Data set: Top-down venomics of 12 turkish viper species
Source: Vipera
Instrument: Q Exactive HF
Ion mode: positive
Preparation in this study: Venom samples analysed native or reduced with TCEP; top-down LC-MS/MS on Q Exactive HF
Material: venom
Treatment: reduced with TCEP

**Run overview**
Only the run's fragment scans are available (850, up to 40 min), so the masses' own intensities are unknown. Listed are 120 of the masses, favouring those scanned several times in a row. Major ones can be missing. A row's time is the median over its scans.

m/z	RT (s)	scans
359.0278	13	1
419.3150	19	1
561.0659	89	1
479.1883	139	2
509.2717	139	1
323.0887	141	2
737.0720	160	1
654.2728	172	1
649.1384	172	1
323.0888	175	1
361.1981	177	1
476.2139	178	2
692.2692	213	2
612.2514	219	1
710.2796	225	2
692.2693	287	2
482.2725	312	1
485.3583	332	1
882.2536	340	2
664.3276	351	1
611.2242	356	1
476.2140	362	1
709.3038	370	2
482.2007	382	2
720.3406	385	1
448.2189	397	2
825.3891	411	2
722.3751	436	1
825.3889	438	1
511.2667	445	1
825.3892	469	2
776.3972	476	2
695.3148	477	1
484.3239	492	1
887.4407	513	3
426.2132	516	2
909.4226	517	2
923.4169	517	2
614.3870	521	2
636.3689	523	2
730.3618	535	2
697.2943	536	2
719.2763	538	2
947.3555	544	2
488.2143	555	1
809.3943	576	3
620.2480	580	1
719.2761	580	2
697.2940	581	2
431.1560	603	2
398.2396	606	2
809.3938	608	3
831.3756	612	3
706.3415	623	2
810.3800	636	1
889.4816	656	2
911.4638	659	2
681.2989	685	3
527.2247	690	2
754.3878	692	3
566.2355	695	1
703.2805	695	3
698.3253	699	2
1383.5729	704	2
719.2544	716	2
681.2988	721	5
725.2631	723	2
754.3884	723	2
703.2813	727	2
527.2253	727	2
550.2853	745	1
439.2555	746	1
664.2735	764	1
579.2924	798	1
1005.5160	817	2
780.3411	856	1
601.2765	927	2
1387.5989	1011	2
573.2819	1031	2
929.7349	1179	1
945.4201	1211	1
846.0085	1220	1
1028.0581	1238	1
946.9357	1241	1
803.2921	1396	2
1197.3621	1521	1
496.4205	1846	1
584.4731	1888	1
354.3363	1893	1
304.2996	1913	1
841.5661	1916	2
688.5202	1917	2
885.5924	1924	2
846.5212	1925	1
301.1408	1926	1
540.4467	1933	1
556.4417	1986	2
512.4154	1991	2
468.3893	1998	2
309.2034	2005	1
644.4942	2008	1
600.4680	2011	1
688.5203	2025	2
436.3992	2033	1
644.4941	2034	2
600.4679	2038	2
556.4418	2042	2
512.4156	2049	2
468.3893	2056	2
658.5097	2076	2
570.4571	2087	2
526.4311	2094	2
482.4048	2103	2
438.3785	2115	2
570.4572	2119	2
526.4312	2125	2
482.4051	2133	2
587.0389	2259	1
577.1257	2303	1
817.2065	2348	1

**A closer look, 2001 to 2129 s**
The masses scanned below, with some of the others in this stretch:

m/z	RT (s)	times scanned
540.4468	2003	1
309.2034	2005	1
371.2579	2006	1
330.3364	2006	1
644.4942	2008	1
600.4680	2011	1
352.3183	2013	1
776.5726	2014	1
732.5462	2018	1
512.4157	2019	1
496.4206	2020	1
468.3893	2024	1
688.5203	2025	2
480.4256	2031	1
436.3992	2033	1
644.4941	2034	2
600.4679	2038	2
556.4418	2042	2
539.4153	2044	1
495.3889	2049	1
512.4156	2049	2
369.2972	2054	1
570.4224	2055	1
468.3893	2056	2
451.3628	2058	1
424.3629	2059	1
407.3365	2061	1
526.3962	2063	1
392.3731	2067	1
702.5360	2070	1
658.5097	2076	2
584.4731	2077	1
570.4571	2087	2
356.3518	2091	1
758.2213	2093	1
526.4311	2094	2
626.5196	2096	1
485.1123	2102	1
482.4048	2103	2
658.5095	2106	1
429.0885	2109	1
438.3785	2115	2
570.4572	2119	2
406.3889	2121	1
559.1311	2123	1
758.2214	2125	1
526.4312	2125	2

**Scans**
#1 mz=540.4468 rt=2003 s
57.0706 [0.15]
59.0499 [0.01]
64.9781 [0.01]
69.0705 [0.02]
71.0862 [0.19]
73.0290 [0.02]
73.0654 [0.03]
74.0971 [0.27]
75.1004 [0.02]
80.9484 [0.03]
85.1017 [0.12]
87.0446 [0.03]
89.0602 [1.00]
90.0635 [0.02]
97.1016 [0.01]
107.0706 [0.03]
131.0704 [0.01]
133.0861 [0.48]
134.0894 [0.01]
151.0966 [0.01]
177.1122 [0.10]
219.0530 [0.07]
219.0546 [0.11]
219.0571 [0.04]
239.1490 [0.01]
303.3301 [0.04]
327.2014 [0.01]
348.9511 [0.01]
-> Composition C28H62NO8+; not identified further. Likely class: Organooxygen compounds.
Fragment ions:
57.0706 = C4H9+
71.0862 = C5H11+
85.1017 = C6H13+

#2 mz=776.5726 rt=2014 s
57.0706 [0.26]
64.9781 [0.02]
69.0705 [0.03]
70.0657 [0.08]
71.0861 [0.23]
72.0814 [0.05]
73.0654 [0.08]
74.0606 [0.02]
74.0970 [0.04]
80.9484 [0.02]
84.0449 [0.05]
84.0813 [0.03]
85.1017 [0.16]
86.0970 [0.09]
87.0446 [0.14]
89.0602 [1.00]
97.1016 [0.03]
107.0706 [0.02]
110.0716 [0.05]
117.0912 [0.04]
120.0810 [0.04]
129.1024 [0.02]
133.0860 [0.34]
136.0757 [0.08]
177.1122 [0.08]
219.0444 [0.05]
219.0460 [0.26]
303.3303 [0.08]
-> Likely formula C38H78O14 ([M+NH4]+, ion C38H82NO14+). Likely class: Organooxygen compounds.
Fragment ions:
57.0706 = C4H9+
71.0861 = C5H11+
73.0654 = C4H9O+
85.1017 = C6H13+
87.0446 = C4H7O2+
89.0602 = C4H9O2+
117.0912 = C6H13O2+
133.0860 = C6H13O3+
177.1122 = C8H17O4+

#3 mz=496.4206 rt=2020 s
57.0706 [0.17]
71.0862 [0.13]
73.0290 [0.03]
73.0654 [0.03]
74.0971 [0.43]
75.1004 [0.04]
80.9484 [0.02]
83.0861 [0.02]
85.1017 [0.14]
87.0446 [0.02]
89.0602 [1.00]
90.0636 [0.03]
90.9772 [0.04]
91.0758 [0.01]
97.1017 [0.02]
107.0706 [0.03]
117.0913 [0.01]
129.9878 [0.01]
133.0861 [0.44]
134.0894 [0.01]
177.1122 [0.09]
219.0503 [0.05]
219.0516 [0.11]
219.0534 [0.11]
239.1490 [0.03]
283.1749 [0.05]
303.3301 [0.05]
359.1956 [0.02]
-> Composition C26H58NO7+; not identified further. Likely class: Organooxygen compounds.
Fragment ions:
57.0706 = C4H9+
71.0862 = C5H11+
85.1017 = C6H13+
283.1749 = C12H27O7+

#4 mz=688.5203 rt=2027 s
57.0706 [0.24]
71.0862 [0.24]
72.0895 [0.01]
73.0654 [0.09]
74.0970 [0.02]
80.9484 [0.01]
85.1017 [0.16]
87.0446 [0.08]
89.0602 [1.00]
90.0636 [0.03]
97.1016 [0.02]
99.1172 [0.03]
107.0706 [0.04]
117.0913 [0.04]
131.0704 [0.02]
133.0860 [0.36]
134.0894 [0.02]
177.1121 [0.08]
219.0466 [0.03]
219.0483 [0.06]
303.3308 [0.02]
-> Likely formula C34H70O12 ([M+NH4]+, ion C34H74NO12+). Likely class: Organooxygen compounds.
Fragment ions:
57.0706 = C4H9+
71.0862 = C5H11+
73.0654 = C4H9O+
85.1017 = C6H13+
87.0446 = C4H7O2+
89.0602 = C4H9O2+
117.0913 = C6H13O2+
133.0860 = C6H13O3+
177.1121 = C8H17O4+

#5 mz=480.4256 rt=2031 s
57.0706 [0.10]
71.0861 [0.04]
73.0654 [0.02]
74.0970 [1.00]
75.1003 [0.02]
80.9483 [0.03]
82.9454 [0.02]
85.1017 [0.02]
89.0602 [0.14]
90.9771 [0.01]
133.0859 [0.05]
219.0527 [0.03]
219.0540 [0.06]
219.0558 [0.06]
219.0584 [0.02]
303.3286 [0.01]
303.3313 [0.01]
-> Best ion formula, uncertain: C26H58NO6+. Likely class: Organooxygen compounds.
Fragment ions:
57.0706 = C4H9+
71.0861 = C5H11+

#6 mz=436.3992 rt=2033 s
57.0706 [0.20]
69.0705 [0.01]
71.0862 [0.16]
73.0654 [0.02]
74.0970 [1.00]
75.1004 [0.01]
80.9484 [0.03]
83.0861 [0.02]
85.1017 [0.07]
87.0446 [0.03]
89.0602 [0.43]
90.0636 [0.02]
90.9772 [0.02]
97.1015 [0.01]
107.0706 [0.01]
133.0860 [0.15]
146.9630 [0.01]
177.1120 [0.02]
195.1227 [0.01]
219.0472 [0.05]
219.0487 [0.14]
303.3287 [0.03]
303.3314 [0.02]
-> Composition C24H54NO5+; not identified further. Likely class: Organooxygen compounds.
Fragment ions:
57.0706 = C4H9+
71.0862 = C5H11+
85.1017 = C6H13+

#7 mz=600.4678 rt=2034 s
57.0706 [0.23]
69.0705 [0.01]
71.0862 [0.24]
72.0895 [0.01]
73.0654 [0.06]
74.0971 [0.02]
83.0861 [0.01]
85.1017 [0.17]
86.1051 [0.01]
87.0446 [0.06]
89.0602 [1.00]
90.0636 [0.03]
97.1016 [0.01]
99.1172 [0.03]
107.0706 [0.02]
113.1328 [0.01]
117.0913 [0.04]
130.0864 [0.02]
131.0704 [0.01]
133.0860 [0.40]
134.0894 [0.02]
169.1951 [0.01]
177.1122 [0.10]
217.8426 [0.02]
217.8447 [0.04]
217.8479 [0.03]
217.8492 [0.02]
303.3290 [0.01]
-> Polidocanol, C30H62O10, [M+NH4]+, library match (level 2). SMILES CCCCCCCCCCCCOCCOCCOCCOCCOCCOCCOCCOCCOCCO Branching and double-bond position are not determined by this spectrum. (Organooxygen compounds).
Fragment ions:
57.0706 = C4H9+
69.0705 = C5H9+
71.0862 = C5H11+
73.0654 = C4H9O+
83.0861 = C6H11+
85.1017 = C6H13+
87.0446 = C4H7O2+
89.0602 = C4H9O2+
97.1016 = C7H13+
99.1172 = C7H15+
107.0706 = C4H11O3+
113.1328 = C8H17+
117.0913 = C6H13O2+
131.0704 = C6H11O3+
133.0860 = C6H13O3+
169.1951 = C12H25+
177.1122 = C8H17O4+

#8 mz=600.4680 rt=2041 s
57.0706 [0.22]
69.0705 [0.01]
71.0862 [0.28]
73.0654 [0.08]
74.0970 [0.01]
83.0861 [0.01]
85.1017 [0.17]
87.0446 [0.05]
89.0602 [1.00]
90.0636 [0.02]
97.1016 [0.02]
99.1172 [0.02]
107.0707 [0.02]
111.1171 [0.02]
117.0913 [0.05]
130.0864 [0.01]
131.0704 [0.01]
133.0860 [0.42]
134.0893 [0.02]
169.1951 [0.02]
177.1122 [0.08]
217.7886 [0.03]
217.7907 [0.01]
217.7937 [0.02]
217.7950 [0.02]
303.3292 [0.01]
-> C30H62O10, seen as [M+NH4]+. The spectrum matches Polidocanol, C(O)COCCOCCOCCOCCOCCOCCOCCOCCOCCCCCCCCCCCC (MSI level 2). Chain isomers are possible. (Organooxygen compounds).
Fragment ions:
57.0706 = C4H9+
69.0705 = C5H9+
71.0862 = C5H11+
73.0654 = C4H9O+
83.0861 = C6H11+
85.1017 = C6H13+
87.0446 = C4H7O2+
89.0602 = C4H9O2+
97.1016 = C7H13+
99.1172 = C7H15+
107.0707 = C4H11O3+
111.1171 = C8H15+
117.0913 = C6H13O2+
131.0704 = C6H11O3+
133.0860 = C6H13O3+
169.1951 = C12H25+
177.1122 = C8H17O4+

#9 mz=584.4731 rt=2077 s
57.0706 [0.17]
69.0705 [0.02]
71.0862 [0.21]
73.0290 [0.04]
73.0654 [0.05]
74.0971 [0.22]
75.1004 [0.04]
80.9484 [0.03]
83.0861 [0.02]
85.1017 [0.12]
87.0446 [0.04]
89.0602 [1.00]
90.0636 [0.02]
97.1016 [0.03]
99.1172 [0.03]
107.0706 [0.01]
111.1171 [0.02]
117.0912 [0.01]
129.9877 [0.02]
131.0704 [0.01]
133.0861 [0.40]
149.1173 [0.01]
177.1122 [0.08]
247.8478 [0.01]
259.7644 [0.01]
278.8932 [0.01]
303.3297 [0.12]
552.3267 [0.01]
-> Composition C30H66NO9+; not identified further. Likely class: Organooxygen compounds.
Fragment ions:
57.0706 = C4H9+
71.0862 = C5H11+
73.0654 = C4H9O+
85.1017 = C6H13+
89.0602 = C4H9O2+
133.0861 = C6H13O3+
177.1122 = C8H17O4+

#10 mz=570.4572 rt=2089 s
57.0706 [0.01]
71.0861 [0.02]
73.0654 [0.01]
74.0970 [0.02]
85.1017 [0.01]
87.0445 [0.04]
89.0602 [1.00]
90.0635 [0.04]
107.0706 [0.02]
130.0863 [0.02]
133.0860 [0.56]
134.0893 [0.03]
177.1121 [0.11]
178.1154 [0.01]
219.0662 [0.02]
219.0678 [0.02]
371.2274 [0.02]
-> Likely formula C29H60O9 ([M+NH4]+, ion C29H64NO9+). Likely class: Organooxygen compounds.
Candidates for C29H60O9 [M+NH4]+, with the chance of each:
CCCCCCCCCCCC(C)OCCOCCOCCOCCOCCOCCOCCOCCO (0.26)
CCCCCCCCCCCCCOCCOCCOCCOCCOCCOCCOCCOCCO (0.14)
CCCCCCCCCCC(CC)OCCOCCOCCOCCOCCOCCOCCOCCO (in silico) (0.04)
CCCCCCC(CCCCCC)OCCOCCOCCOCCOCCOCCOCCOCCO (in silico) (0.03)
other (0.53)
Fragment ions:
89.0602 = C4H9O2+
133.0860 = C6H13O3+
177.1121 = C8H17O4+

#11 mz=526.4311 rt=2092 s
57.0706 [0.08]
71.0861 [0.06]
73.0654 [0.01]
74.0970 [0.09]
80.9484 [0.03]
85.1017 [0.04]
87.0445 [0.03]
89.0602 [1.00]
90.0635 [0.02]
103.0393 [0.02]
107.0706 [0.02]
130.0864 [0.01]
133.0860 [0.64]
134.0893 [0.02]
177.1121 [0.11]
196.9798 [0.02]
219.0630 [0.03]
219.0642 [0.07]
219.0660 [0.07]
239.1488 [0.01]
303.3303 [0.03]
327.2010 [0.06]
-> Likely formula C27H56O8 ([M+NH4]+, ion C27H60NO8+). Likely class: Organooxygen compounds.
Candidates for C27H56O8 [M+NH4]+, with the chance of each:
CCCCCCCCCCCCCOCCOCCOCCOCCOCCOCCOCCO (0.19)
CCCCCCCCCCCC(C)OCCOCCOCCOCCOCCOCCOCCO (in silico) (0.10)
other (0.71)
Fragment ions:
57.0706 = C4H9+
71.0861 = C5H11+
327.2010 = C14H31O8+

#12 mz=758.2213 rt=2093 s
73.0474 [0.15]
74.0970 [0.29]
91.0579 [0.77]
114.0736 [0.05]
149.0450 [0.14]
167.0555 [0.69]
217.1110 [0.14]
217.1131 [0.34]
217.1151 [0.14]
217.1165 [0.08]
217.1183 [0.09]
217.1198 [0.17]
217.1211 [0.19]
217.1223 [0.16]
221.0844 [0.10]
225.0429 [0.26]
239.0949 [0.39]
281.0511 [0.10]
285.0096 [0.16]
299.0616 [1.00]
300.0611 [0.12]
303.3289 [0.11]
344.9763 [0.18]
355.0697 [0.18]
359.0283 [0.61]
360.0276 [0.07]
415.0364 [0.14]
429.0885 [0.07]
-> Reads as siloxane background ion.

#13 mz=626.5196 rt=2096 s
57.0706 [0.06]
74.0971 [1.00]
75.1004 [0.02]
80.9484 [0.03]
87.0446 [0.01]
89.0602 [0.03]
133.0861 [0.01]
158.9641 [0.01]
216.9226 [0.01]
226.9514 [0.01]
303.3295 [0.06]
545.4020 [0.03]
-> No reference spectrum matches. No confident formula. Small ions: 74.0971 C4H12N+, 57.0706 C4H9+.

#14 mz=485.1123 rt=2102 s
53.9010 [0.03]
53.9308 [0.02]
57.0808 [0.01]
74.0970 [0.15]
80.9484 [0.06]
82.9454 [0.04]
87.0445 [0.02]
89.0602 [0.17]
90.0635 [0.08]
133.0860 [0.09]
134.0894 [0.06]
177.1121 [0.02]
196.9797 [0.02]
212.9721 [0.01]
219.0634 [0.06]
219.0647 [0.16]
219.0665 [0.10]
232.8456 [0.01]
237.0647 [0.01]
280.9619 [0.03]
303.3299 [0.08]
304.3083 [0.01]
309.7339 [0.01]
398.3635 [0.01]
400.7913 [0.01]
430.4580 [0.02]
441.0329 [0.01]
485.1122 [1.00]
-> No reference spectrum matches. No confident formula. Small ions: 89.0602 C4H9O2+, 87.0445 C4H7O2+, 74.0970 C4H12N+.

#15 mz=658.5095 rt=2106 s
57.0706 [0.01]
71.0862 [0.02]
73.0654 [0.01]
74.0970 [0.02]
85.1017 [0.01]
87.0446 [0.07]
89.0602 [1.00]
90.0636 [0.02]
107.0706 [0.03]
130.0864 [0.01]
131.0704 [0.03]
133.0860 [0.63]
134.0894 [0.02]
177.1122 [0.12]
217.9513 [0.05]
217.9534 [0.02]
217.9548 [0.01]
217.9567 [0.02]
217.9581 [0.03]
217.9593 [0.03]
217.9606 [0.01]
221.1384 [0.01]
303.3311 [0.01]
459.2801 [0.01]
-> Likely formula C33H68O11 ([M+NH4]+, ion C33H72NO11+). Likely class: Organooxygen compounds.
Candidates for C33H68O11 [M+NH4]+, with the chance of each:
C13-Alcohol-10-ethoxylate, CCCCCCCCCCCCCOCCOCCOCCOCCOCCOCCOCCOCCOCCOCCO (0.23)
CCCCCCCCCCCC(C)OCCOCCOCCOCCOCCOCCOCCOCCOCCOCCO (0.20)
CC(C)CCCCCCCCCCOCCOCCOCCOCCOCCOCCOCCOCCOCCOCCO (0.05)
other (0.52)
Fragment ions:
87.0446 = C4H7O2+
89.0602 = C4H9O2+
133.0860 = C6H13O3+
177.1122 = C8H17O4+

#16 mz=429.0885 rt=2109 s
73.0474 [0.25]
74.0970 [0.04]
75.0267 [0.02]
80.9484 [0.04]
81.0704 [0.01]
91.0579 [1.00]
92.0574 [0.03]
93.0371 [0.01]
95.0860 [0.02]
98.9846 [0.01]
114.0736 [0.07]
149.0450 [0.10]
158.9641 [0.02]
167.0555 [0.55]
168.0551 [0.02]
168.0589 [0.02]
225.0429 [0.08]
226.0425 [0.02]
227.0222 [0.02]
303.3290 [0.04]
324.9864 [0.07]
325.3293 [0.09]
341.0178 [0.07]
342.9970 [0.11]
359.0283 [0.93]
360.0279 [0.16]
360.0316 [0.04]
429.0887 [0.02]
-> Reads as siloxane background ion.

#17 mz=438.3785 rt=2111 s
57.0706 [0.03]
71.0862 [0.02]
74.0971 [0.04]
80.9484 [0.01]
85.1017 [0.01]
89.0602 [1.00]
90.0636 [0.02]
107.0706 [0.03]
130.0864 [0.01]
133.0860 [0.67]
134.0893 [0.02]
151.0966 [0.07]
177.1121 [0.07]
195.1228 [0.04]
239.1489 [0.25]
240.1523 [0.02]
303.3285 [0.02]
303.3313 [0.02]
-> Likely formula C23H48O6 ([M+NH4]+, ion C23H52NO6+). Likely class: Organooxygen compounds.
Candidates for C23H48O6 [M+NH4]+, with the chance of each:
2-[2-[2-[2-(2-tridecoxyethoxy)ethoxy]ethoxy]ethoxy]ethanol, CCCCCCCCCCCCCOCCOCCOCCOCCOCCO (0.20)
CCCCCCCCCCCC(C)OCCOCCOCCOCCOCCO (in silico) (0.11)
other (0.69)
Fragment ions:
151.0966 = C6H15O4+
195.1228 = C8H19O5+
239.1489 = C10H23O6+

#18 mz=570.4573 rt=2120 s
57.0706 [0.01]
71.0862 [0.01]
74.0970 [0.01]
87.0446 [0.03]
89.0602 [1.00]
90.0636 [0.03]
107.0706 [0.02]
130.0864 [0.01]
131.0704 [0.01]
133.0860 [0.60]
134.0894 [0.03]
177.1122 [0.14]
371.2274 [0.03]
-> Likely formula C29H60O9 ([M+NH4]+, ion C29H64NO9+). Likely class: Organooxygen compounds.
Candidates for C29H60O9 [M+NH4]+, with the chance of each:
CCCCCCCCCCCC(C)OCCOCCOCCOCCOCCOCCOCCOCCO (0.26)
CCCCCCCCCCCCCOCCOCCOCCOCCOCCOCCOCCOCCO (0.14)
CCCCCCCCCCC(CC)OCCOCCOCCOCCOCCOCCOCCOCCO (in silico) (0.04)
CCCCCCC(CCCCCC)OCCOCCOCCOCCOCCOCCOCCOCCO (in silico) (0.03)
other (0.53)
Fragment ions:
89.0602 = C4H9O2+
133.0860 = C6H13O3+
177.1122 = C8H17O4+

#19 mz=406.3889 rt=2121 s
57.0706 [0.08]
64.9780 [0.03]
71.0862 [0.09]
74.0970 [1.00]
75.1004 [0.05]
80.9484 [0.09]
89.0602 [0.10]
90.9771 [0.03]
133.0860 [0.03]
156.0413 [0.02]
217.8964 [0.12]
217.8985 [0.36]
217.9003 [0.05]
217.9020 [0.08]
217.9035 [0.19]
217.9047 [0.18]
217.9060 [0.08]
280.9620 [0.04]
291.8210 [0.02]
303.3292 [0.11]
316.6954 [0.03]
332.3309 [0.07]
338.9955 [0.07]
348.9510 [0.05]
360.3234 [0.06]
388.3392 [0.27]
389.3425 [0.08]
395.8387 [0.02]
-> Best ion formula, uncertain: C23H52NO4+. Some main peaks are unassigned, so the spectrum may be mixed.

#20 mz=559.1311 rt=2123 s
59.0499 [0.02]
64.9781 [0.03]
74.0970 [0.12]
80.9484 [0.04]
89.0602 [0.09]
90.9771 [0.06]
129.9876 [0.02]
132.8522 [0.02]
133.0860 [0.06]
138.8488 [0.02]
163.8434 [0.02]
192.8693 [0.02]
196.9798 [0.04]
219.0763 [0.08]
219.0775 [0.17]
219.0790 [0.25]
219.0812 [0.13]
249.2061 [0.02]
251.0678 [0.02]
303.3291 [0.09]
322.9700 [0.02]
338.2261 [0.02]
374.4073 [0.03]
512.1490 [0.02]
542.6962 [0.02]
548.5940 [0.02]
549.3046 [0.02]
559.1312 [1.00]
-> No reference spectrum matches. No confident formula. Small ions: 133.0860 C6H13O3+, 89.0602 C4H9O2+, 74.0970 C4H12N+, 59.0499 C3H7O+.

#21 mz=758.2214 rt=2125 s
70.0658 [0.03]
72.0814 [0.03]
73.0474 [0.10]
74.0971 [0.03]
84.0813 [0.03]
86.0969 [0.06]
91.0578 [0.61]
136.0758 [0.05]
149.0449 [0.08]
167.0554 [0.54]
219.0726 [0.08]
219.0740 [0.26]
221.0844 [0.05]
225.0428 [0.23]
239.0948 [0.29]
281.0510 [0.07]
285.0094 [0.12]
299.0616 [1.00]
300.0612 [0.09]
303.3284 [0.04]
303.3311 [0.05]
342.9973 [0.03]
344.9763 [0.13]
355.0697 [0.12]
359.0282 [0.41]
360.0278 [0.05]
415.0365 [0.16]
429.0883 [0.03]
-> Reads as siloxane background ion.

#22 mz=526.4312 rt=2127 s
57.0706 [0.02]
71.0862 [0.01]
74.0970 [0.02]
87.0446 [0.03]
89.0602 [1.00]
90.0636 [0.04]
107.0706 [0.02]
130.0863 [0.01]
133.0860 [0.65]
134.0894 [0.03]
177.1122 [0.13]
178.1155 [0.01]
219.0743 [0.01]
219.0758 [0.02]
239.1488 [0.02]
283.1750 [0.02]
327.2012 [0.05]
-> Likely formula C27H56O8 ([M+NH4]+, ion C27H60NO8+). Likely class: Organooxygen compounds.
Candidates for C27H56O8 [M+NH4]+, with the chance of each:
CCCCCCCCCCCCCOCCOCCOCCOCCOCCOCCOCCO (0.19)
CCCCCCCCCCCC(C)OCCOCCOCCOCCOCCOCCOCCO (in silico) (0.10)
other (0.71)
Fragment ions:
327.2012 = C14H31O8+

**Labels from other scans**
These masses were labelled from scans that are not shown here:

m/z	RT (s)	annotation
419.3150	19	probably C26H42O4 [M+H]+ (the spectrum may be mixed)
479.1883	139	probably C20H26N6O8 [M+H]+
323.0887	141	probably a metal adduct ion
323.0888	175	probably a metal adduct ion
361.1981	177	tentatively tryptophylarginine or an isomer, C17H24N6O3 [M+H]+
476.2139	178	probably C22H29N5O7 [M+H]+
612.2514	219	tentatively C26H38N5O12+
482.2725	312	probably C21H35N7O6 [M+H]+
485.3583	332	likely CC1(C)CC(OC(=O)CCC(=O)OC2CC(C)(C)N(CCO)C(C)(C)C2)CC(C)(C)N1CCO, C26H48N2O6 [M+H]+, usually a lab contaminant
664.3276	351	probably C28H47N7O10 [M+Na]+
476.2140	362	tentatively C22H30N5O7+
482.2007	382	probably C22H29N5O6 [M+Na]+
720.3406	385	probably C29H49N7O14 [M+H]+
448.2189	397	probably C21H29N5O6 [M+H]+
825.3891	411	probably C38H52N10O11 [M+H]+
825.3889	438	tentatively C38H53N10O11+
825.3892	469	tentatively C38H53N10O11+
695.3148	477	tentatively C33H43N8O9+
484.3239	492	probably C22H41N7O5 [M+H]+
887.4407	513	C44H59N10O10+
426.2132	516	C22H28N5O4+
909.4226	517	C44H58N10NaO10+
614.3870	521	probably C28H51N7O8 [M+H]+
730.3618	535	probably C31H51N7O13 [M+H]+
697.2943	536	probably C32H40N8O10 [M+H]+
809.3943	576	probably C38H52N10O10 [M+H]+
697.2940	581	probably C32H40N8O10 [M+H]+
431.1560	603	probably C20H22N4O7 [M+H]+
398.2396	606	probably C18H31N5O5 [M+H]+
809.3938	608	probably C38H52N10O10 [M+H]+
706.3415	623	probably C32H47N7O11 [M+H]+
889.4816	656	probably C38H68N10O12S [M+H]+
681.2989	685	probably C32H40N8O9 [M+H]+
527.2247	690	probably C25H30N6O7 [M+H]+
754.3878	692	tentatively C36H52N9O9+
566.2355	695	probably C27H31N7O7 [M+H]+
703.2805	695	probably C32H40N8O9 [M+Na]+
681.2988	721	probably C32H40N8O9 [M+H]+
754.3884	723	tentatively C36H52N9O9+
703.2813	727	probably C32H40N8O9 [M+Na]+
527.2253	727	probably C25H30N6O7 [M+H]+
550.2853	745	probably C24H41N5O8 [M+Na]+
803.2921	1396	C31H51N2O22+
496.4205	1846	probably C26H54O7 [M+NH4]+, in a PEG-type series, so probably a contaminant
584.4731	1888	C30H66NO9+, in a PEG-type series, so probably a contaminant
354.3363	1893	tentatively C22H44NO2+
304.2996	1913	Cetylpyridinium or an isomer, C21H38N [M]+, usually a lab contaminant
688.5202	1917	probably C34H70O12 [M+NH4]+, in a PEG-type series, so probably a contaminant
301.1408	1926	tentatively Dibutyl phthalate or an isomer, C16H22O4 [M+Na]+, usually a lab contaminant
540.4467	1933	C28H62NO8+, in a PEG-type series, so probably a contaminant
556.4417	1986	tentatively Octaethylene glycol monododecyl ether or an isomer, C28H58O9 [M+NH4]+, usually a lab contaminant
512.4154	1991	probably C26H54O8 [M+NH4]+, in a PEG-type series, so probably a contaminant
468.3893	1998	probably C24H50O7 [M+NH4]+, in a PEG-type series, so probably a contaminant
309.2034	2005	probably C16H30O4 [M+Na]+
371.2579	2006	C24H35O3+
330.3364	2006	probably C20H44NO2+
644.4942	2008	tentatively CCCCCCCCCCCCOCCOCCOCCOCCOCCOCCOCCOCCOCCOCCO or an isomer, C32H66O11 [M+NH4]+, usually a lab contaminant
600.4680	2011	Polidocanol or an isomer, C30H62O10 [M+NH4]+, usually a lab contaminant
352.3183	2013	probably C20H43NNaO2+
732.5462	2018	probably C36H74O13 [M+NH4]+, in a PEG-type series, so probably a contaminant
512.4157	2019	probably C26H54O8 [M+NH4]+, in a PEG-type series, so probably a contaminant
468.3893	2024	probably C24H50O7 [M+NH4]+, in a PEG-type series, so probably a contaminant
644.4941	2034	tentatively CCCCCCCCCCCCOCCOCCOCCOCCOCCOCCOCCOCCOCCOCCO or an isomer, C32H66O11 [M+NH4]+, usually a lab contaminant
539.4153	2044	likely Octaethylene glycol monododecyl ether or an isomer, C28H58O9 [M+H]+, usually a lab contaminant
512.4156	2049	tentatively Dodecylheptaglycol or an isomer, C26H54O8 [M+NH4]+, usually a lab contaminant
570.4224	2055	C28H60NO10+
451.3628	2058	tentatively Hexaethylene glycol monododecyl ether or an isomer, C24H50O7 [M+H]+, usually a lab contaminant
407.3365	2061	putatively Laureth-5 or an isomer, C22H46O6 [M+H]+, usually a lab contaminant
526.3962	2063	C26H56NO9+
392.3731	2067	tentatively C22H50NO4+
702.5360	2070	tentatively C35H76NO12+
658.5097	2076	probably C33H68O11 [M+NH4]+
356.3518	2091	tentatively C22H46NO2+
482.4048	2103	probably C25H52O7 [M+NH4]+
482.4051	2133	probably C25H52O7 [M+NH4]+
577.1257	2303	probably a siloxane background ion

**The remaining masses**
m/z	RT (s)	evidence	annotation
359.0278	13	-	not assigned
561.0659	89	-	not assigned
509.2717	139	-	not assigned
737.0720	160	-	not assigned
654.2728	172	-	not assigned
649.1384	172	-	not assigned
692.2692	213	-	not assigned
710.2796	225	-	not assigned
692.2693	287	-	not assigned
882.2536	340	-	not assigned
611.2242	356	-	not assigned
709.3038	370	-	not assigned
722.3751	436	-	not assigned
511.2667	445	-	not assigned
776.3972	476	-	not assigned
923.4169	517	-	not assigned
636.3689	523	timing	probably [M+Na]+ of the molecule that gives 614.3870 (C28H51N7O8)
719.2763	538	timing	probably [M+Na]+ of the molecule that gives 697.2943 (C32H40N8O10)
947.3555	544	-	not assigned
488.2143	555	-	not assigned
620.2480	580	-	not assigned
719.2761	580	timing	probably [M+Na]+ of the molecule that gives 697.2940 (C32H40N8O10)
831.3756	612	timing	probably [M+Na]+ of the molecule that gives 809.3938 (C38H52N10O10)
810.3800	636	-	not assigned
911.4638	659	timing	probably [M+Na]+ of the molecule that gives 889.4816 (C38H68N10O12S)
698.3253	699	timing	probably [M+NH4]+ of the molecule that gives 703.2805 (C32H40N8O9)
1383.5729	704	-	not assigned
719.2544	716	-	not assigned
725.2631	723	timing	probably [M+2Na-H]+ of the molecule that gives 681.2988 (C32H40N8O9)
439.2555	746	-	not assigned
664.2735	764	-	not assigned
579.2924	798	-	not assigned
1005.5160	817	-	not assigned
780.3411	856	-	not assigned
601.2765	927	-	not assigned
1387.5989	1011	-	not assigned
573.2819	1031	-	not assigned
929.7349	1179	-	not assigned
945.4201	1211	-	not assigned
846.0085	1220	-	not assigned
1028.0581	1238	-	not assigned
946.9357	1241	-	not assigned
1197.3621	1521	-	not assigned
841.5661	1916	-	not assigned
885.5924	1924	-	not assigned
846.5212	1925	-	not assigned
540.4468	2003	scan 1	C28H62NO8+, in a PEG-type series, so probably a contaminant
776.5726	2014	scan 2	probably C38H78O14 [M+NH4]+, in a PEG-type series, so probably a contaminant
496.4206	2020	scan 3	C26H58NO7+, in a PEG-type series, so probably a contaminant
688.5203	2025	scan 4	probably C34H70O12 [M+NH4]+, in a PEG-type series, so probably a contaminant
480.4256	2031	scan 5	tentatively C26H58NO6+
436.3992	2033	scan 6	C24H54NO5+
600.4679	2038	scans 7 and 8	putatively Polidocanol or an isomer, C30H62O10 [M+NH4]+, usually a lab contaminant
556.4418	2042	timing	probably [M+NH4]+ of the molecule that gives 539.4153 (likely Octaethylene glycol monododecyl ether or an isomer), usually a lab contaminant
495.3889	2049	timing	probably [M+H]+ of the molecule that gives 512.4156 (tentatively Dodecylheptaglycol or an isomer), usually a lab contaminant
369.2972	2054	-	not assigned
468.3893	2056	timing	probably [M+NH4]+ of the molecule that gives 451.3628 (tentatively Hexaethylene glycol monododecyl ether or an isomer), usually a lab contaminant
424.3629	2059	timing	probably [M+NH4]+ of the molecule that gives 407.3365 (putatively Laureth-5 or an isomer), usually a lab contaminant
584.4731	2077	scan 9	C30H66NO9+, in a PEG-type series, so probably a contaminant
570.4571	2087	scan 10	probably C29H60O9 [M+NH4]+
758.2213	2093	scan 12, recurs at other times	probably a siloxane background ion (perhaps background, or a peak's tail)
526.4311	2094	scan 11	probably C27H56O8 [M+NH4]+
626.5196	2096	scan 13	not assigned
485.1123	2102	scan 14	not assigned
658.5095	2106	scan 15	probably C33H68O11 [M+NH4]+
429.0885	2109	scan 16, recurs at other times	probably a siloxane background ion (perhaps background, or a peak's tail)
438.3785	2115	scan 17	probably C23H48O6 [M+NH4]+
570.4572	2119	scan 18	probably C29H60O9 [M+NH4]+
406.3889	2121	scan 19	tentatively C23H52NO4+ (the spectrum may be mixed)
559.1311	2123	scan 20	not assigned
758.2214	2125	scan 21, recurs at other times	probably a siloxane background ion (perhaps background, or a peak's tail)
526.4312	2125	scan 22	probably C27H56O8 [M+NH4]+
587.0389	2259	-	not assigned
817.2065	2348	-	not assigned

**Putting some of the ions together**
- At 521 s, 2 masses probably come from one molecule, C28H51N7O8: 614.3870 [M+H]+ and 636.3689 [M+Na]+.
- At 536 s, 2 masses probably come from one molecule, C32H40N8O10: 697.2943 [M+H]+ and 719.2763 [M+Na]+.
- At 581 s, 2 masses probably come from one molecule, C32H40N8O10: 697.2940 [M+H]+ and 719.2761 [M+Na]+.
- At 608 s, 2 masses probably come from one molecule, C38H52N10O10: 809.3938 [M+H]+ and 831.3756 [M+Na]+.
- At 656 s, 2 masses probably come from one molecule, C38H68N10O12S: 889.4816 [M+H]+ and 911.4638 [M+Na]+.
- At 695 s, 2 masses probably come from one molecule, C32H40N8O9: 703.2805 [M+Na]+ and 698.3253 [M+NH4]+.
- At 721 s, 2 masses probably come from one molecule, C32H40N8O9: 681.2988 [M+H]+ and 725.2631 [M+2Na-H]+.
- At 2044 s, 2 masses probably come from one molecule, likely Octaethylene glycol monododecyl ether or an isomer (C28H58O9), usually a lab contaminant: 539.4153 [M+H]+ and 556.4418 [M+NH4]+.
- At 2049 s, 2 masses probably come from one molecule, tentatively Dodecylheptaglycol or an isomer (C26H54O8), usually a lab contaminant: 512.4156 [M+NH4]+ and 495.3889 [M+H]+.
- At 2058 s, 2 masses probably come from one molecule, tentatively Hexaethylene glycol monododecyl ether or an isomer (C24H50O7), usually a lab contaminant: 451.3628 [M+H]+ and 468.3893 [M+NH4]+.
- At 2061 s, 2 masses probably come from one molecule, putatively Laureth-5 or an isomer (C22H46O6), usually a lab contaminant: 407.3365 [M+H]+ and 424.3629 [M+NH4]+.